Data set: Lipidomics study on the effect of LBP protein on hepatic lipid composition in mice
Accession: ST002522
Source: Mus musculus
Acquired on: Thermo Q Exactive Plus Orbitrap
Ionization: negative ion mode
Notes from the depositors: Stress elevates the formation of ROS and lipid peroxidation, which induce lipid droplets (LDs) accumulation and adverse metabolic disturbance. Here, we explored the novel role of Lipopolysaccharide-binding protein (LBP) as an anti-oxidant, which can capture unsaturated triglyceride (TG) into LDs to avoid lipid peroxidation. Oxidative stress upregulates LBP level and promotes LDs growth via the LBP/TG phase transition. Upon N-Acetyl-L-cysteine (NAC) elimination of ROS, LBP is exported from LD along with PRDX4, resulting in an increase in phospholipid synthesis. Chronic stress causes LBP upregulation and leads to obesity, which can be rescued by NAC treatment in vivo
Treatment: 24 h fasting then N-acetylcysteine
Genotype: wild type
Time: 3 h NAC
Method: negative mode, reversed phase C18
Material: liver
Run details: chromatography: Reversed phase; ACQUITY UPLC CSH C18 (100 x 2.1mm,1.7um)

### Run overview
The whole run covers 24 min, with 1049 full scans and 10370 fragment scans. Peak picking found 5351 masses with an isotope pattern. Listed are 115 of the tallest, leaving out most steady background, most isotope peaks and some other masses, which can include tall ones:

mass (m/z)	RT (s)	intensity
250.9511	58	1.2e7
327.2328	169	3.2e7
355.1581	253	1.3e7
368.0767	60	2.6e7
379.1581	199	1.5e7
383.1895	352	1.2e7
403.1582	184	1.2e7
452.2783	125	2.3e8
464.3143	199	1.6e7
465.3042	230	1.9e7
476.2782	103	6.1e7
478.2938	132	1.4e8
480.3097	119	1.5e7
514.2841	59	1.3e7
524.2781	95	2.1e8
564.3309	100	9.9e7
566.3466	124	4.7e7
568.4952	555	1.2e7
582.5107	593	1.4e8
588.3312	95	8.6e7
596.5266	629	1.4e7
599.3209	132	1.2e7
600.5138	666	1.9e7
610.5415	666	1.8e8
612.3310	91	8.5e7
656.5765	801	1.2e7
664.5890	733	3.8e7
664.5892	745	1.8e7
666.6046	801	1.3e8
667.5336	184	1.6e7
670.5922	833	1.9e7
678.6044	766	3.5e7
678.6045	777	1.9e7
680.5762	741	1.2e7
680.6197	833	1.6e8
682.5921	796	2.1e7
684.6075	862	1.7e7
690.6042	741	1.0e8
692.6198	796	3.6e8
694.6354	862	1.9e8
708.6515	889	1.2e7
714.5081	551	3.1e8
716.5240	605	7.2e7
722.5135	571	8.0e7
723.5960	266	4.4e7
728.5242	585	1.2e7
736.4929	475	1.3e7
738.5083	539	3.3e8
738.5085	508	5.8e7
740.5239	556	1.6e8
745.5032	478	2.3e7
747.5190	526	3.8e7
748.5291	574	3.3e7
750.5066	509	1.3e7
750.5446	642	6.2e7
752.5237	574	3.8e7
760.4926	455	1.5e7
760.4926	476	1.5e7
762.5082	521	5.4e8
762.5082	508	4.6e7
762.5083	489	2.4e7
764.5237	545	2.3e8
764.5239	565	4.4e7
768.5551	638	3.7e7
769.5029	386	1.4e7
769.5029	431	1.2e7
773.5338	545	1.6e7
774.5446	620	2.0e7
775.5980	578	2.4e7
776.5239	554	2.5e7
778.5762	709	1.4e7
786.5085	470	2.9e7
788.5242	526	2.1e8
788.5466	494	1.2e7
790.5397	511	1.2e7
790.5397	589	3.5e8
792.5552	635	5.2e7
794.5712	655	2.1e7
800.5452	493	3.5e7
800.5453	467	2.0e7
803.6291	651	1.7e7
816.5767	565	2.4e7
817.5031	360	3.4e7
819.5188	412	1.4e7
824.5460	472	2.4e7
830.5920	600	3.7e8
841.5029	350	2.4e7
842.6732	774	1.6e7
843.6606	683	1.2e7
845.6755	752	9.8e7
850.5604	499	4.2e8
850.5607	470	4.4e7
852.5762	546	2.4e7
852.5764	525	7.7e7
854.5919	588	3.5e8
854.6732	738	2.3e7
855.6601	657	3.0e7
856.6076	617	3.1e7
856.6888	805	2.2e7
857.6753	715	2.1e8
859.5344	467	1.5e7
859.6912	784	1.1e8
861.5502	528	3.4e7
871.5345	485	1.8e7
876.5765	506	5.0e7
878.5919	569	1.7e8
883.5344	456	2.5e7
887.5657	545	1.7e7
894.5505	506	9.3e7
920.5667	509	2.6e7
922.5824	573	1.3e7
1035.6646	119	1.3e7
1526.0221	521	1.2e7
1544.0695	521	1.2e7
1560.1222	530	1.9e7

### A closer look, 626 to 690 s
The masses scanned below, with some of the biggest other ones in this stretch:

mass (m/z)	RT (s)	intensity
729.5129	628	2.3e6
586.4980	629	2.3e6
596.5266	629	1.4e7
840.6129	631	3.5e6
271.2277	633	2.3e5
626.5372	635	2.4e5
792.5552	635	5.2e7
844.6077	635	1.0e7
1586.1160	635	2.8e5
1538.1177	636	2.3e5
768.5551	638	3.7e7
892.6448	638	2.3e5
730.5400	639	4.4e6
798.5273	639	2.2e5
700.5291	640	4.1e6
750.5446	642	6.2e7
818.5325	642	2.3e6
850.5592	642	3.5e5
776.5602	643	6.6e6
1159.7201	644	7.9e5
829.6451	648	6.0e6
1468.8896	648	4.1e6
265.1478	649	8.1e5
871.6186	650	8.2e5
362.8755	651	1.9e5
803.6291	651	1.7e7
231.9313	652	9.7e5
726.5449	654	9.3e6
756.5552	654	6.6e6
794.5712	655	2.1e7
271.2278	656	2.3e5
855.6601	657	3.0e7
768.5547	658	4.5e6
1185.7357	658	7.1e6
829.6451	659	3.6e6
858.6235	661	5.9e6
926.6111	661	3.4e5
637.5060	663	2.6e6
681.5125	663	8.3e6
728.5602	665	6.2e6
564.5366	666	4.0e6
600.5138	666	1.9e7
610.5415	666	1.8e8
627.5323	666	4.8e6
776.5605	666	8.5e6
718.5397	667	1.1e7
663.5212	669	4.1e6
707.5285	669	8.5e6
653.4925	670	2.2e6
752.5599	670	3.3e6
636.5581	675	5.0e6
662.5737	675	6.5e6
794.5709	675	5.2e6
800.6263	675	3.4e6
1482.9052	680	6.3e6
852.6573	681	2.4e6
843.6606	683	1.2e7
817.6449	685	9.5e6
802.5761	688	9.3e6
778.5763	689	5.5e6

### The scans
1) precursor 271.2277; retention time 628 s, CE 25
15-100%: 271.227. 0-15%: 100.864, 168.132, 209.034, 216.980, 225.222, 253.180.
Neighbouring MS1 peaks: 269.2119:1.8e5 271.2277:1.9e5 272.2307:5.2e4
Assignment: Ion formula probably C16H31O3-.

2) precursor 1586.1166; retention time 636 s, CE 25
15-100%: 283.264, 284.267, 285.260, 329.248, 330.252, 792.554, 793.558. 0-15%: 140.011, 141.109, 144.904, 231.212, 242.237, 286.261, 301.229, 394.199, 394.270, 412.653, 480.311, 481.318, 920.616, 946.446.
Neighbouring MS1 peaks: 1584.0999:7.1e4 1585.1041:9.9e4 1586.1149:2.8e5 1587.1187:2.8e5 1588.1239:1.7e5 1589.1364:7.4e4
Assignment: Ion formula probably C90H159N2O16P2-. This ion alone may not settle the call. (p = 0.79).
Peaks:
  231.212: C17H27-
  283.264: C18H35O2-
  301.229: C19H29N2O-
  394.199: C17H33NO7P-
  481.318: C27H45O7-

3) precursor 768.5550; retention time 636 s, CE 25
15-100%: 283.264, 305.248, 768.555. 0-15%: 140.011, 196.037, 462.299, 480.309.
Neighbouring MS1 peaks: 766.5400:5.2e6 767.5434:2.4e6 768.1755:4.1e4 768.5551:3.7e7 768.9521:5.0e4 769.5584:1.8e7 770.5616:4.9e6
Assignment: PE 18:0_20:3, C43H80NO8P, [M-H]-; phosphatidylethanolamine by its class-specific fragments.
Peaks:
  283.264: C18H35O2-
  305.248: C20H33O2-
  480.309: C23H47NO7P-
  768.555: precursor

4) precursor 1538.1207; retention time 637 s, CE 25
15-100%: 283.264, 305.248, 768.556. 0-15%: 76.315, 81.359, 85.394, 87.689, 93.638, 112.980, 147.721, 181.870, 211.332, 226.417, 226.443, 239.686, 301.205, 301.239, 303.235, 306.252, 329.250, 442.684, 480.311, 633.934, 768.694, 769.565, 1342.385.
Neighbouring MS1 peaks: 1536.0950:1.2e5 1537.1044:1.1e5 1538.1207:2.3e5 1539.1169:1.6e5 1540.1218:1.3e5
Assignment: Comes out with scan 3, and the two masses fit one molecule, C43H80NO8P, as [M-H]- there and [2M-H]- here. That would make the ion C86H159N2O16P2-.
Peaks:
  283.264: C18H35O2-
  305.248: C20H33O2-
  480.311: C30H42NO4-

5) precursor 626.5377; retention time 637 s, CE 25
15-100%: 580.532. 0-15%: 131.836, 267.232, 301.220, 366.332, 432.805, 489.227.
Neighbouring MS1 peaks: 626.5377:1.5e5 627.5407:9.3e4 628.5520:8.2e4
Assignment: Ion formula probably C37H72NO6-. (p = 0.72).
Peaks:
  580.532: C36H70NO4-

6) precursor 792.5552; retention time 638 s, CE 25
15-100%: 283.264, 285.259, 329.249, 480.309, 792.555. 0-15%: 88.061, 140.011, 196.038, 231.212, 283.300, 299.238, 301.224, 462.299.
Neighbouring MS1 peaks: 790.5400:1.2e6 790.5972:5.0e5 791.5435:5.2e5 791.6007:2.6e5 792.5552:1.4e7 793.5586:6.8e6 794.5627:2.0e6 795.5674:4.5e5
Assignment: The fragments point to phosphatidylethanolamine: PE 18:0_22:5, C45H80NO8P, [M-H]-.
Peaks:
  140.011: C2H7NO4P-
  283.264: C18H35O2-
  285.259: C21H33-
  329.249: C22H33O2-
  480.309: C23H47NO7P-
  792.555: precursor

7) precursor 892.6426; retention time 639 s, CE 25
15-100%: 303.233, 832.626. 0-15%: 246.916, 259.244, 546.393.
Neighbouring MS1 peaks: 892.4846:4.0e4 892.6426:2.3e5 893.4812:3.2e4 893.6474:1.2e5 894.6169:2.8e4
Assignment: A weak lead: PC O-42:6, C50H90NO7P, [M+HCOO]-. (p = 0.53).
Peaks:
  259.244: C19H31-
  303.233: C20H31O2-
  546.393: C29H57NO6P-

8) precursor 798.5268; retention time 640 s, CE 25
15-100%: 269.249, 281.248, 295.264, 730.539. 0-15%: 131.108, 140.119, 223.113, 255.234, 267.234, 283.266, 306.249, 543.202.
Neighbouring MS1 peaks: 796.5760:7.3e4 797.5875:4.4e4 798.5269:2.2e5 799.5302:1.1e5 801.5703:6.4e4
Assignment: A weak lead: PE 35:1, C40H78NO8P, [M-H+HCOONa]-. This ion alone may not settle the call. (p = 0.51).
Peaks:
  131.108: C7H15O2-
  223.113: C16H15O-
  267.234: C17H31O2-
  269.249: C17H33O2-
  281.248: C18H33O2-
  295.264: C19H35O2-
  730.539: C40H77NO8P-

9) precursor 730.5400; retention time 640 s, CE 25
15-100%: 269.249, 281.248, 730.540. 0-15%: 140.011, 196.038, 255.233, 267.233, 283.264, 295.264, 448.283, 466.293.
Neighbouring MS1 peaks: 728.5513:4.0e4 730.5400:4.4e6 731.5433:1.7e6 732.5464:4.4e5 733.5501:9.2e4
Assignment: Appears at about the same time as scan 8, and together they fit one molecule, C40H78NO8P, as [M-H+HCOONa]- there and [M-H]- here. Lipid: PE 17:0_18:1 (C40H78NO8P, [M-H]-).
Peaks:
  255.233: C16H31O2-
  267.233: C17H31O2-
  269.249: C17H33O2-
  281.248: C18H33O2-
  295.264: C19H35O2-
  466.293: C22H45NO7P-
  730.540: precursor

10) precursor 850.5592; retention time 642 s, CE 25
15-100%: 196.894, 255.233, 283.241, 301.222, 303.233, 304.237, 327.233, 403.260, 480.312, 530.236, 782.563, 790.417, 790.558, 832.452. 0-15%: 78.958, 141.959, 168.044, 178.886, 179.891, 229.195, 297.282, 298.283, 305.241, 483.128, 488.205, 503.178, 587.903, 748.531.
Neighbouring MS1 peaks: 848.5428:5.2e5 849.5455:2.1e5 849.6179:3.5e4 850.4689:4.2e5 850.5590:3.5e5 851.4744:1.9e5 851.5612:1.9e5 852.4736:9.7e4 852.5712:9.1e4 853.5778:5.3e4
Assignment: Ion C47H81NO10P-, likely [M+HCOO]- of C46H80NO8P; structure open. The spectrum may be mixed.

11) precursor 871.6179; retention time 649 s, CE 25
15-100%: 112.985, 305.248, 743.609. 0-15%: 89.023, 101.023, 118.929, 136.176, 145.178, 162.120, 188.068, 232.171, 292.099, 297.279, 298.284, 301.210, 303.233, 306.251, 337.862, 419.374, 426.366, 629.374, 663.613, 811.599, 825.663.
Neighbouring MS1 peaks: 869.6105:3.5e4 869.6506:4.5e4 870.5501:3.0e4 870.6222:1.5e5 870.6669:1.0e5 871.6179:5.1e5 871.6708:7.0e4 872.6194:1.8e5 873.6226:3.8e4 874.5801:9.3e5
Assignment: Ion formula probably C45H89N2NaO10P-. This ion alone may not settle the call. (p = 0.70).
Peaks:
  112.985: C2H2NaO4-
  301.210: C13H30N2NaO4-
  305.248: C20H33O2-

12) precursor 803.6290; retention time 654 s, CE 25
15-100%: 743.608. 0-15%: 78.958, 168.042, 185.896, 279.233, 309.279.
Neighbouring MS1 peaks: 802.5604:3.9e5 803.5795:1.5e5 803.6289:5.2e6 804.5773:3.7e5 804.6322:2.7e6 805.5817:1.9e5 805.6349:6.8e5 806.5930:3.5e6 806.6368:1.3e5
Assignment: SM 38:1;O2, C43H87N2O6P, [M+HCOO]-; sphingomyelin by its class-specific fragments.
Peaks:
  168.042: C4H11NO4P-
  743.608: C42H84N2O6P-

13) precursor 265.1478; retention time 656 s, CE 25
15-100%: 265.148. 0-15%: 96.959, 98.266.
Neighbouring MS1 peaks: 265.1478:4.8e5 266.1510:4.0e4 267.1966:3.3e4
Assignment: The ion is C12H25O4S-. A better scan would help confirm this.

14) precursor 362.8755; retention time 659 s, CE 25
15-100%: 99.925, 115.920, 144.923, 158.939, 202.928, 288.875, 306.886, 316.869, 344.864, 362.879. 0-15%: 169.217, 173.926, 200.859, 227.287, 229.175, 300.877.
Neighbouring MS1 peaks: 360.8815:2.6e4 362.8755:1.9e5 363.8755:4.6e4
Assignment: Reads as inorganic or metal-containing ion. (p = 0.80)

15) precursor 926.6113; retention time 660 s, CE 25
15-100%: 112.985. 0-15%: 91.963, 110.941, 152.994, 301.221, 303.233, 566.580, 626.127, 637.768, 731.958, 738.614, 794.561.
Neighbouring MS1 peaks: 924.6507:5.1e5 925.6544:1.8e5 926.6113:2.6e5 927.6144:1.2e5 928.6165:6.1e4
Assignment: Ion formula probably C48H90NNaO12P-. This ion alone may not settle the call. (p = 0.65).
Peaks:
  112.985: C2H2NaO4-
  303.233: C20H31O2-

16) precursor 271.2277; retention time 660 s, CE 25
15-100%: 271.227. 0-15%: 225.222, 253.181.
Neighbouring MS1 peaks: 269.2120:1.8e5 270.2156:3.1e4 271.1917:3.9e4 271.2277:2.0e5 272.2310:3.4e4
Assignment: Ion formula probably C16H31O3-. A better scan would help confirm this.

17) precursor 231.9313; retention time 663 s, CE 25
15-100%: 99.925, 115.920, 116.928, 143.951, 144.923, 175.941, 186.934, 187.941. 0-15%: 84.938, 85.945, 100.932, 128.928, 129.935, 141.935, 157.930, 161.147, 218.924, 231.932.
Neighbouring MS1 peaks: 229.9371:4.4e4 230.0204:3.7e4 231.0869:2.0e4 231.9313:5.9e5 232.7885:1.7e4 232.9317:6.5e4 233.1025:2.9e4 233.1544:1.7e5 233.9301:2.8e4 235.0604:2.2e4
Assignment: Reads as inorganic or metal-containing ion. (p = 0.80)

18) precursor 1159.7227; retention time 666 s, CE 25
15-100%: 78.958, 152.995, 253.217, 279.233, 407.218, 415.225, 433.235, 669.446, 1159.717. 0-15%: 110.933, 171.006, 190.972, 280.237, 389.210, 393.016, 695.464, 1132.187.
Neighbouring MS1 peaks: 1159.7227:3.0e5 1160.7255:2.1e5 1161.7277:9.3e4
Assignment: Ion C61H109O16P2-, likely [M-H]- of C61H110O16P2; structure open. (p = 0.78). Class: Glycerophospholipids.
Peaks:
  152.995: C3H6O5P-
  171.006: C3H8O6P-
  253.217: C16H29O2-
  279.233: C18H31O2-
  389.210: C19H34O6P-
  415.225: C21H36O6P-
  433.235: C21H38O7P-
  1159.717: precursor
Chance of each structure for C61H110O16P2 [M-H]-:
  CCCCCC=CCC=CCCCCCCCC(=O)OCC(COP(=O)(O)OCC(O)COP(=O)(O)OCC(O)COC(=O)CCCCCCCC=CCCCCCC)OC(=O)CCCCCCCC=CCC=CCCCCC: 9%
  CCCCCC=CCC=CCCCCCCCC(=O)OCC(O)COP(=O)(O)OCC(O)COP(=O)(O)OCC(COC(=O)CCCCCCCC=CCCCCCC)OC(=O)CCCCCCCC=CCC=CCCCCC: 6%
  CCCCCC=CCC=CCCCCCCCC(=O)OCC(O)COP(=O)(O)OCC(O)COP(=O)(O)OCC(COC(=O)CCCCCCCC=CCC=CCCCCC)OC(=O)CCCCCCCC=CCCCCCC: 4%
  not listed: 81%

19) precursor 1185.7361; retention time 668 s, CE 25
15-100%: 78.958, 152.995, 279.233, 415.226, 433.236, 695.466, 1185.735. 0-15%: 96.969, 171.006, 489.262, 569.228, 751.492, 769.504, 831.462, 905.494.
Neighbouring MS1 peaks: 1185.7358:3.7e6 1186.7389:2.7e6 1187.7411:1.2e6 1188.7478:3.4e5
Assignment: Ion C63H111O16P2-, likely [M-H]- of C63H112O16P2; structure open. (p = 0.74). Class: Glycerophospholipids.
Peaks:
  152.995: C3H6O5P-
  171.006: C3H8O6P-
  279.233: C18H31O2-
  415.226: C21H36O6P-
  433.236: C21H38O7P-
  489.262: C24H42O8P-
  695.466: C39H68O8P-
  1185.735: precursor
Chance of each structure for C63H112O16P2 [M-H]-:
  CCCCCC=CCC=CCCCCCCCC(=O)OCC(O)COP(=O)(O)OCC(O)COP(=O)(O)OCC(COC(=O)CCCCCCCC=CCC=CCCCCC)OC(=O)CCCCCCCC=CCC=CCCCCC: 43%
  1,2,2'-trilinoleoyl-,1'-monolysocardiolipin, CCCCCC=CCC=CCCCCCCCC(=O)OCC(COP(=O)(O)OCC(O)COP(=O)(O)OCC(CO)OC(=O)CCCCCCCC=CCC=CCCCCC)OC(=O)CCCCCCCC=CCC=CCCCCC: 15%
  not listed: 42%

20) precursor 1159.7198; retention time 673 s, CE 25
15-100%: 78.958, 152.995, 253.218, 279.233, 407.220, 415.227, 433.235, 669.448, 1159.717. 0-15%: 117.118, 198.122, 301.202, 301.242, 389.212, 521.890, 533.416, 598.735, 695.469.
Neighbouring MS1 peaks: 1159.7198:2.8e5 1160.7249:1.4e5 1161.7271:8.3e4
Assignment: Ion C61H109O16P2-, likely [M-H]- of C61H110O16P2; structure open. (p = 0.78). Class: Glycerophospholipids.
Peaks:
  152.995: C3H6O5P-
  253.218: C16H29O2-
  279.233: C18H31O2-
  301.202: C16H29O5-
  389.212: C26H29O3-
  407.220: C19H36O7P-
  415.227: C28H31O3-
  433.235: C21H38O7P-
  669.448: C37H66O8P-
  1159.717: precursor
Chance of each structure for C61H110O16P2 [M-H]-:
  CCCCCC=CCC=CCCCCCCCC(=O)OCC(COP(=O)(O)OCC(O)COP(=O)(O)OCC(O)COC(=O)CCCCCCCC=CCCCCCC)OC(=O)CCCCCCCC=CCC=CCCCCC: 9%
  CCCCCC=CCC=CCCCCCCCC(=O)OCC(O)COP(=O)(O)OCC(O)COP(=O)(O)OCC(COC(=O)CCCCCCCC=CCCCCCC)OC(=O)CCCCCCCC=CCC=CCCCCC: 6%
  CCCCCC=CCC=CCCCCCCCC(=O)OCC(O)COP(=O)(O)OCC(O)COP(=O)(O)OCC(COC(=O)CCCCCCCC=CCC=CCCCCC)OC(=O)CCCCCCCC=CCCCCCC: 4%
  not listed: 81%

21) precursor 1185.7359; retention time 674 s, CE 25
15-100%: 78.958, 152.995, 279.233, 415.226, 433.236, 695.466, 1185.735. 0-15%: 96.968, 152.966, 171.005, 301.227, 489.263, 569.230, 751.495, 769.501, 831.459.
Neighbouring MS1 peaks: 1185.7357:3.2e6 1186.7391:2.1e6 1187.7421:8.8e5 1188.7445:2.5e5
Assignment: Ion C63H111O16P2-, likely [M-H]- of C63H112O16P2; structure open. (p = 0.74). Class: Glycerophospholipids.
Peaks:
  152.995: C3H6O5P-
  279.233: C18H31O2-
  415.226: C21H36O6P-
  433.236: C21H38O7P-
  489.263: C24H42O8P-
  695.466: C39H68O8P-
  1185.735: precursor
Chance of each structure for C63H112O16P2 [M-H]-:
  CCCCCC=CCC=CCCCCCCCC(=O)OCC(O)COP(=O)(O)OCC(O)COP(=O)(O)OCC(COC(=O)CCCCCCCC=CCC=CCCCCC)OC(=O)CCCCCCCC=CCC=CCCCCC: 43%
  1,2,2'-trilinoleoyl-,1'-monolysocardiolipin, CCCCCC=CCC=CCCCCCCCC(=O)OCC(COP(=O)(O)OCC(O)COP(=O)(O)OCC(CO)OC(=O)CCCCCCCC=CCC=CCCCCC)OC(=O)CCCCCCCC=CCC=CCCCCC: 15%
  not listed: 42%

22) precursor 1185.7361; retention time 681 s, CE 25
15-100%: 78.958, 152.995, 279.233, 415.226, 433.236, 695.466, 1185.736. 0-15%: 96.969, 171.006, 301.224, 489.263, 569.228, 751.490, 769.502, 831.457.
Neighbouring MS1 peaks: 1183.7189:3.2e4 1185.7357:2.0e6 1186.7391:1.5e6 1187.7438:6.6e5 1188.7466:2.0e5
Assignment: Ion C63H111O16P2-, likely [M-H]- of C63H112O16P2; structure open. (p = 0.74). Class: Glycerophospholipids.
Peaks:
  152.995: C3H6O5P-
  171.006: C3H8O6P-
  279.233: C18H31O2-
  415.226: C21H36O6P-
  433.236: C21H38O7P-
  489.263: C24H42O8P-
  695.466: C39H68O8P-
  1185.736: precursor
Chance of each structure for C63H112O16P2 [M-H]-:
  CCCCCC=CCC=CCCCCCCCC(=O)OCC(O)COP(=O)(O)OCC(O)COP(=O)(O)OCC(COC(=O)CCCCCCCC=CCC=CCCCCC)OC(=O)CCCCCCCC=CCC=CCCCCC: 43%
  1,2,2'-trilinoleoyl-,1'-monolysocardiolipin, CCCCCC=CCC=CCCCCCCCC(=O)OCC(COP(=O)(O)OCC(O)COP(=O)(O)OCC(CO)OC(=O)CCCCCCCC=CCC=CCCCCC)OC(=O)CCCCCCCC=CCC=CCCCCC: 15%
  not listed: 42%

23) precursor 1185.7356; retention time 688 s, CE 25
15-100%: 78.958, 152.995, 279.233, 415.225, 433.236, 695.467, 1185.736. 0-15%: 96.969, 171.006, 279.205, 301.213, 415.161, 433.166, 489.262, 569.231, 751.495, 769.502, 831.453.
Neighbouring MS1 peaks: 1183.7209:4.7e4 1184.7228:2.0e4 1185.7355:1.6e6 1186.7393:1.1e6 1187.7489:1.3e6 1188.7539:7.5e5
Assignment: Ion C63H111O16P2-, likely [M-H]- of C63H112O16P2; structure open. (p = 0.74). Class: Glycerophospholipids.
Peaks:
  152.995: C3H6O5P-
  171.006: C3H8O6P-
  279.233: C18H31O2-
  415.225: C21H36O6P-
  433.236: C21H38O7P-
  489.262: C24H42O8P-
  695.467: C39H68O8P-
  1185.736: precursor
Chance of each structure for C63H112O16P2 [M-H]-:
  CCCCCC=CCC=CCCCCCCCC(=O)OCC(O)COP(=O)(O)OCC(O)COP(=O)(O)OCC(COC(=O)CCCCCCCC=CCC=CCCCCC)OC(=O)CCCCCCCC=CCC=CCCCCC: 43%
  1,2,2'-trilinoleoyl-,1'-monolysocardiolipin, CCCCCC=CCC=CCCCCCCCC(=O)OCC(COP(=O)(O)OCC(O)COP(=O)(O)OCC(CO)OC(=O)CCCCCCCC=CCC=CCCCCC)OC(=O)CCCCCCCC=CCC=CCCCCC: 15%
  not listed: 42%

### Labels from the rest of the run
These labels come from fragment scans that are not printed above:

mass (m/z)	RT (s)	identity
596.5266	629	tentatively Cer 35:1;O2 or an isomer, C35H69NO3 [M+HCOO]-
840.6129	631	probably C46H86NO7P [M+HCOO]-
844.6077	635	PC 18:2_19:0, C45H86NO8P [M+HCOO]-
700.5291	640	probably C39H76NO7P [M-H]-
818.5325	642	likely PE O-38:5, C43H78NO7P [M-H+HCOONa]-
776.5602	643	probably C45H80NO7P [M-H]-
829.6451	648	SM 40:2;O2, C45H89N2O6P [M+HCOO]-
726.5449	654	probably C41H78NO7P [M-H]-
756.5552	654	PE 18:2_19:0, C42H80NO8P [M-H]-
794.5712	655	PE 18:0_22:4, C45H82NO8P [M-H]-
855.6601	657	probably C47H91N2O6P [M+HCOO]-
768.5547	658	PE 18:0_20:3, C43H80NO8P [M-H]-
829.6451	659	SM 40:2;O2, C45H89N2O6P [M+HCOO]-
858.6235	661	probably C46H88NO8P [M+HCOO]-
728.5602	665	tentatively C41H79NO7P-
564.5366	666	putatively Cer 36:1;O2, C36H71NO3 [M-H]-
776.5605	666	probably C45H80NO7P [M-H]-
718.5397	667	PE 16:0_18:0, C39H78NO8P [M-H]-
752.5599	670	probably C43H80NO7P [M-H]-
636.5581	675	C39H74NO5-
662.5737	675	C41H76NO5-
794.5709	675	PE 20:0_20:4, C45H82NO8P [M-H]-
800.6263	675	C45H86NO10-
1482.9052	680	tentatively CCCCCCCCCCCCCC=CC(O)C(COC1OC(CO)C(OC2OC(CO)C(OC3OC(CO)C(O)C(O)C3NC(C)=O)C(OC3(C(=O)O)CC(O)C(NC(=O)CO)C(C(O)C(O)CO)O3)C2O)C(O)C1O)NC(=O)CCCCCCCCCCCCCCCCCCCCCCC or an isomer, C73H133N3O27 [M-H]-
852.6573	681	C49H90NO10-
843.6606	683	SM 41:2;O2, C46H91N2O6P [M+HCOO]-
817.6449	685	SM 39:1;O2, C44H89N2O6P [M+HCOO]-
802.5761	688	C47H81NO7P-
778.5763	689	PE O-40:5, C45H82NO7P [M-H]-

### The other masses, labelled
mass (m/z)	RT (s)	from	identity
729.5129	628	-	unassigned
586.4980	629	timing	probably [M+Cl]- of the molecule that gives 596.5266 (tentatively Cer 35:1;O2 or an isomer)
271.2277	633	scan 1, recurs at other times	tentatively C16H31O3- (perhaps background, or a peak's tail)
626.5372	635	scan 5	tentatively C37H72NO6-
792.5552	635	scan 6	PE 18:0_22:5, C45H80NO8P [M-H]-
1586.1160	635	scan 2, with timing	probably [2M-H]- of the molecule that gives 792.5552 (PE 18:0_22:5)
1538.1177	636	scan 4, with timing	probably [2M-H]- of the molecule that gives 768.5551 (PE 18:0_20:3)
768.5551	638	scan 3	PE 18:0_20:3, C43H80NO8P [M-H]-
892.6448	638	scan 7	tentatively PC O-42:6, C50H90NO7P [M+HCOO]-
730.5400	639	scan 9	PE 17:0_18:1, C40H78NO8P [M-H]-
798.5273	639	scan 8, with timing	probably [M-H+HCOONa]- of the molecule that gives 730.5400 (PE 17:0_18:1)
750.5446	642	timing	probably [M-H]- of the molecule that gives 818.5325 (likely PE O-38:5)
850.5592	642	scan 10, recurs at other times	probably C46H80NO8P [M+HCOO]- (the spectrum may be mixed) (perhaps background, or a peak's tail)
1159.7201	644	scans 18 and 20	probably C61H110O16P2 [M-H]-
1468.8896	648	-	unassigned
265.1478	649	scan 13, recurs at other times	probably C12H25O4S- (perhaps background, or a peak's tail)
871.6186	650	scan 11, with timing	probably [M+HCOO+HCOONa]- of the molecule that gives 803.6291 (SM 38:1;O2)
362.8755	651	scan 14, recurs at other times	probably an inorganic or metal-containing ion (perhaps background, or a peak's tail)
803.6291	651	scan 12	SM 38:1;O2, C43H87N2O6P [M+HCOO]-
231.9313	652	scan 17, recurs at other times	probably an inorganic or metal-containing ion (perhaps background, or a peak's tail)
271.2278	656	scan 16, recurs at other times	tentatively C16H31O3- (perhaps background, or a peak's tail)
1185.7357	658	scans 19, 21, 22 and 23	probably C63H112O16P2 [M-H]-
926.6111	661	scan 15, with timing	probably [M+HCOO+HCOONa]- of the molecule that gives 858.6235 (C46H88NO8P)
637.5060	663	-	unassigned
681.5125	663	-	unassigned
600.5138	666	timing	probably [M+Cl]- of the molecule that gives 564.5366 (putatively Cer 36:1;O2)
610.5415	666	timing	probably [M+HCOO]- of the molecule that gives 564.5366 (putatively Cer 36:1;O2)
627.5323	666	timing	probably [M+NO3]- of the molecule that gives 564.5366 (putatively Cer 36:1;O2)
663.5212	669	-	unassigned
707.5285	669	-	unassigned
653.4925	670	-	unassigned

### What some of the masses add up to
- At 629 s, 2 masses probably come from one molecule, tentatively Cer 35:1;O2 or an isomer (C35H69NO3): 596.5266 [M+HCOO]- and 586.4980 [M+Cl]-.
- At 635 s, 2 masses probably come from one molecule, PE 18:0_22:5 (C45H80NO8P): 792.5552 [M-H]- and 1586.1160 [2M-H]-.
- At 638 s, 2 masses probably come from one molecule, PE 18:0_20:3 (C43H80NO8P): 768.5551 [M-H]- and 1538.1177 [2M-H]-.
- At 639 s, 2 masses probably come from one molecule, PE 17:0_18:1 (C40H78NO8P): 730.5400 [M-H]- and 798.5273 [M-H+HCOONa]-.
- At 642 s, 2 masses probably come from one molecule, likely PE O-38:5 (C43H78NO7P): 818.5325 [M-H+HCOONa]- and 750.5446 [M-H]-.
- At 651 s, 2 masses probably come from one molecule, SM 38:1;O2 (C43H87N2O6P): 803.6291 [M+HCOO]- and 871.6186 [M+HCOO+HCOONa]-.
- At 661 s, 2 masses probably come from one molecule, C46H88NO8P: 858.6235 [M+HCOO]- and 926.6111 [M+HCOO+HCOONa]-.
- At 666 s, 4 masses probably come from one molecule, putatively Cer 36:1;O2 (C36H71NO3): 564.5366 [M-H]-, 610.5415 [M+HCOO]-, 600.5138 [M+Cl]- and 627.5323 [M+NO3]-.